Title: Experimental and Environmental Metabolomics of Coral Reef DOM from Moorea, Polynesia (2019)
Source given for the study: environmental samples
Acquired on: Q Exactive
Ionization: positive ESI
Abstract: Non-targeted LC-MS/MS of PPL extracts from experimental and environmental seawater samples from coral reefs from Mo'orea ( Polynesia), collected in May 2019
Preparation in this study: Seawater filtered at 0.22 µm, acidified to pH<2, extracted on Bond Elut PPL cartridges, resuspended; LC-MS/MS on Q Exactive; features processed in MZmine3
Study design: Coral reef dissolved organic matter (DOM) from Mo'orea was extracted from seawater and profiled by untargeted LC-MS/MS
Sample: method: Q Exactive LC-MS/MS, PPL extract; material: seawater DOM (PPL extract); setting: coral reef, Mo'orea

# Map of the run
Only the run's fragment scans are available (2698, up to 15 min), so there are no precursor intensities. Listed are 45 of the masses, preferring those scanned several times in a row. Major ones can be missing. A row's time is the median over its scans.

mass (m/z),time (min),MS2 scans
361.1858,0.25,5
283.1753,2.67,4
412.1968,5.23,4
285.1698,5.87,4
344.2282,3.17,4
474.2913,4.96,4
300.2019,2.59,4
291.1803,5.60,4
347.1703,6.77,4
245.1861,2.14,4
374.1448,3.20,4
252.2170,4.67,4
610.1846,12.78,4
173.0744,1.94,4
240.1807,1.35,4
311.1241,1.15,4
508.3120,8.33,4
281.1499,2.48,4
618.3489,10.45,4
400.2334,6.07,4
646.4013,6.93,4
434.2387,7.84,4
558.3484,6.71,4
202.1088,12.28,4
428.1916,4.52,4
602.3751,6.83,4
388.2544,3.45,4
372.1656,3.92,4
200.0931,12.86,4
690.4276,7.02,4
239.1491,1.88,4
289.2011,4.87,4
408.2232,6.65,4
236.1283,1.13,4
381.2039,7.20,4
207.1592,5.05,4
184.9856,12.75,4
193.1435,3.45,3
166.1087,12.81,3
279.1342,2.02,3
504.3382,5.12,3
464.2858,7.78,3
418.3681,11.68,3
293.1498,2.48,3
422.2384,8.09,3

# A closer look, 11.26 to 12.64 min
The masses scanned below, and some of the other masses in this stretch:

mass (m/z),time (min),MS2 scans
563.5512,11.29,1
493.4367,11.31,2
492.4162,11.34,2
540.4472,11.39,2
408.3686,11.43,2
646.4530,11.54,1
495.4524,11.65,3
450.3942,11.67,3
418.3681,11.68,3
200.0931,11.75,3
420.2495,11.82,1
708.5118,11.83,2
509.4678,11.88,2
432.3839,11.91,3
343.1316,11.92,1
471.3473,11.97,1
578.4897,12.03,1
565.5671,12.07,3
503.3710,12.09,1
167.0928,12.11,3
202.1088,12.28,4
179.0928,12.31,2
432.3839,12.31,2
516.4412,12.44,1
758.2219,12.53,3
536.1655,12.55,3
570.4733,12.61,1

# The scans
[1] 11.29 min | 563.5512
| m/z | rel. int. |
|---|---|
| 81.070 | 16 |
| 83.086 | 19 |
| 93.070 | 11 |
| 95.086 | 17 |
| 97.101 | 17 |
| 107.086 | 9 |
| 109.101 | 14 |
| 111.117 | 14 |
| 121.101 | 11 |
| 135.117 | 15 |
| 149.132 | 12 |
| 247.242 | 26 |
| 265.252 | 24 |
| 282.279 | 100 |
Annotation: Ion formula C36H71N2O2+; adduct and structure open. (p = 1.00). Likely class: Fatty Acyls.
Fragment ions:
  m/z 81.070 C6H9+
  m/z 83.086 C6H11+
  m/z 93.070 C7H9+
  m/z 95.086 C7H11+
  m/z 97.101 C7H13+
  m/z 107.086 C8H11+
  m/z 109.101 C8H13+
  m/z 111.117 C8H15+
  m/z 121.101 C9H13+
  m/z 135.117 C10H15+
  m/z 149.132 C11H17+
  m/z 247.242 C18H31+
  m/z 265.252 C18H33O+
  m/z 282.279 C18H36NO+

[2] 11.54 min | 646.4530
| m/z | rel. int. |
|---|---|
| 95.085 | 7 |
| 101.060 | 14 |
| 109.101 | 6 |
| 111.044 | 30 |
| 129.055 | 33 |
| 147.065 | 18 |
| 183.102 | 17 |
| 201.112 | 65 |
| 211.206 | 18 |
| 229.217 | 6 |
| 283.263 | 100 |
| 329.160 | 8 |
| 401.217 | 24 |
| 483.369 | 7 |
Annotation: Ion C34H64NO10+, likely [M+NH4]+ of C34H60O10; structure open. (p = 0.99).
Fragment ions:
  m/z 95.085 C7H11+
  m/z 101.060 C5H9O2+
  m/z 109.101 C8H13+
  m/z 111.044 C6H7O2+
  m/z 147.065 C6H11O4+
  m/z 183.102 C10H15O3+
  m/z 201.112 C10H17O4+
  m/z 211.206 C14H27O+
  m/z 283.263 C18H35O2+
  m/z 329.160 C16H25O7+
  m/z 401.217 C20H33O8+
  m/z 483.369 C28H51O6+

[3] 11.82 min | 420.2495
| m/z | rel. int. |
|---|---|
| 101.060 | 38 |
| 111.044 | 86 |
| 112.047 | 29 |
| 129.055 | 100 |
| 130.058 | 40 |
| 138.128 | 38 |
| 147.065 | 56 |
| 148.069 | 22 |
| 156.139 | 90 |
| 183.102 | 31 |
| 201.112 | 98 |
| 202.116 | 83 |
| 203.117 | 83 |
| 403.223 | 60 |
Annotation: Level 4: C22H34N3O5+.
Fragment ions:
  m/z 101.060 C5H9O2+
  m/z 111.044 C6H7O2+
  m/z 138.128 C9H16N+
  m/z 147.065 C6H11O4+
  m/z 156.139 C9H18NO+
  m/z 183.102 C10H15O3+
  m/z 201.112 C10H17O4+
  m/z 203.117 C12H15N2O+
  m/z 403.223 C22H31N2O5+ (loss of NH3)

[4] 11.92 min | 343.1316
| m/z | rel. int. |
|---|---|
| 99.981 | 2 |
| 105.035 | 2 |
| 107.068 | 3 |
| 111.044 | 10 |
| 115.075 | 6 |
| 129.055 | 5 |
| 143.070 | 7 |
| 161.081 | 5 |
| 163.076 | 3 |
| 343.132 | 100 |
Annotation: Small ions: 161.081 C7H13O4+, 143.070 C7H11O3+, 115.075 C6H11O2+, 111.044 C6H7O2+. Formula: undetermined. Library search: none.

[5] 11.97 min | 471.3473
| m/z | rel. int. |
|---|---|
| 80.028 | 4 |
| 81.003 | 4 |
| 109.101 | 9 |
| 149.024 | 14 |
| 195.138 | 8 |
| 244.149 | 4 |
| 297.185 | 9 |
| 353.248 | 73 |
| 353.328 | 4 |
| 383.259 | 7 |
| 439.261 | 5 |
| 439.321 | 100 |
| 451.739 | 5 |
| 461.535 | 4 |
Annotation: Ion formula C30H47O4+; adduct and structure open. (p = 1.00).
Fragment ions:
  m/z 109.101 C8H13+
  m/z 149.024 C8H5O3+
  m/z 195.138 C12H19O2+
  m/z 297.185 C20H25O2+
  m/z 353.248 C24H33O2+
  m/z 383.259 C25H35O3+ (loss of C5H12O)
  m/z 439.321 C29H43O3+ (loss of CH4O)

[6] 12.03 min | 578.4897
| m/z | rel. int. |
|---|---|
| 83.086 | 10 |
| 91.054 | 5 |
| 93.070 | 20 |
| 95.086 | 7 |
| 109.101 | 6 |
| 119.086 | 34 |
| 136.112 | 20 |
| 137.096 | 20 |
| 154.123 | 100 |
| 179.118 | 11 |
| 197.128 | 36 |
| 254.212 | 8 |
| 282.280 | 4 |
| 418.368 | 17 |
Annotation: Small ions: 154.123 C9H16NO+, 137.096 C9H13O+, 136.112 C9H14N+, 119.086 C9H11+, 109.101 C8H13+, 95.086 C7H11+, 93.070 C7H9+, 91.054 C7H7+, 83.086 C6H11+. Ranked ion formulas (unconfirmed): C34H64N3O4+ 0.31. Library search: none.

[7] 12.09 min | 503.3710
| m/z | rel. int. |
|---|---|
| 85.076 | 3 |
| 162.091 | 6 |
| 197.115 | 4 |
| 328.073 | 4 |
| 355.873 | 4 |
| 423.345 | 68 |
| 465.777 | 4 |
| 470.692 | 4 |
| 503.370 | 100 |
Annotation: Ion C29H52NaO5+, likely [M+Na]+ of C29H52O5; structure open. This ion alone may not settle the call. (p = 0.92).
Fragment ions:
  m/z 197.115 C9H18NaO3+
  m/z 423.345 C24H48NaO4+ (loss of C5H4O)
  m/z 503.370 C29H52NaO5+ (precursor)

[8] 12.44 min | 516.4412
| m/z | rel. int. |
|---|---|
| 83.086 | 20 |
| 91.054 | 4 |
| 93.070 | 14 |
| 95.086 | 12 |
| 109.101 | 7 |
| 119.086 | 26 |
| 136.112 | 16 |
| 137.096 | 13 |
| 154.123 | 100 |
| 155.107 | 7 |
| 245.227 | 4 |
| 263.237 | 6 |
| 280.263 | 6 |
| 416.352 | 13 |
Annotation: Ion formula C33H58NO3+; adduct and structure open. (p = 0.97).
Fragment ions:
  m/z 83.086 C6H11+
  m/z 91.054 C7H7+
  m/z 93.070 C7H9+
  m/z 95.086 C7H11+
  m/z 109.101 C8H13+
  m/z 119.086 C9H11+
  m/z 136.112 C9H14N+
  m/z 137.096 C9H13O+
  m/z 154.123 C9H16NO+
  m/z 155.107 C9H15O2+
  m/z 263.237 C18H31O+
  m/z 280.263 C18H34NO+
  m/z 416.352 C27H46NO2+

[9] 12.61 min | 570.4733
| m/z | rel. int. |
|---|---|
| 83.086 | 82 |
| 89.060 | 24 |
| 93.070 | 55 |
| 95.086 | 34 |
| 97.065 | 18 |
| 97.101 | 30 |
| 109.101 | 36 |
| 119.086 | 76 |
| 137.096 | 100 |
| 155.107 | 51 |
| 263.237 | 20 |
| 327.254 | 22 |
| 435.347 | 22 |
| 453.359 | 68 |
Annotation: Ion C33H64NO6+, likely [M+NH4]+ of C33H60O6; structure open. (p = 0.97).
Fragment ions:
  m/z 83.086 C6H11+
  m/z 93.070 C7H9+
  m/z 95.086 C7H11+
  m/z 97.065 C6H9O+
  m/z 97.101 C7H13+
  m/z 109.101 C8H13+
  m/z 119.086 C9H11+
  m/z 137.096 C9H13O+
  m/z 155.107 C9H15O2+
  m/z 263.237 C18H31O+
  m/z 453.359 C27H49O5+

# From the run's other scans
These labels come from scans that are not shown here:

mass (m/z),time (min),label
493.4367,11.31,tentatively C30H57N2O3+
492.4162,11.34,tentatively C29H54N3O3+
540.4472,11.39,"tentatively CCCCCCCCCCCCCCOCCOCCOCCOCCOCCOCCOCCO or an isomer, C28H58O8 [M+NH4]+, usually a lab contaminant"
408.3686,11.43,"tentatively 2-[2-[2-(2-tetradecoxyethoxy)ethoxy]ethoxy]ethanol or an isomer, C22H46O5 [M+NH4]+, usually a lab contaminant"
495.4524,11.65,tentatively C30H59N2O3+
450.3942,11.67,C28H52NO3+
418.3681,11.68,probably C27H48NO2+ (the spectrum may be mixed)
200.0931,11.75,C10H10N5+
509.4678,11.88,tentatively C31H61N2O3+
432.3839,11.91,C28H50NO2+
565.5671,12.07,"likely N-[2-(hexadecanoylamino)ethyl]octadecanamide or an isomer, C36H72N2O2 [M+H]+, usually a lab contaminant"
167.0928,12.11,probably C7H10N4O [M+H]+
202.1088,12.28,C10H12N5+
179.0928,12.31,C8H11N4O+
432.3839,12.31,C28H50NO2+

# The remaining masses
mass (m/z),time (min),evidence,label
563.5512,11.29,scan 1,C36H71N2O2+
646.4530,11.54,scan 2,probably C34H60O10 [M+NH4]+
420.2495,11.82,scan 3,C22H34N3O5+
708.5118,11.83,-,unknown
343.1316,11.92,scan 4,unknown
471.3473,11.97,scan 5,C30H47O4+
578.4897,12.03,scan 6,unknown
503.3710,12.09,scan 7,probably C29H52O5 [M+Na]+
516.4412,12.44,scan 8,C33H58NO3+
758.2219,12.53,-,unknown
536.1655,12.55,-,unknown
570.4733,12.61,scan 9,probably C33H60O6 [M+NH4]+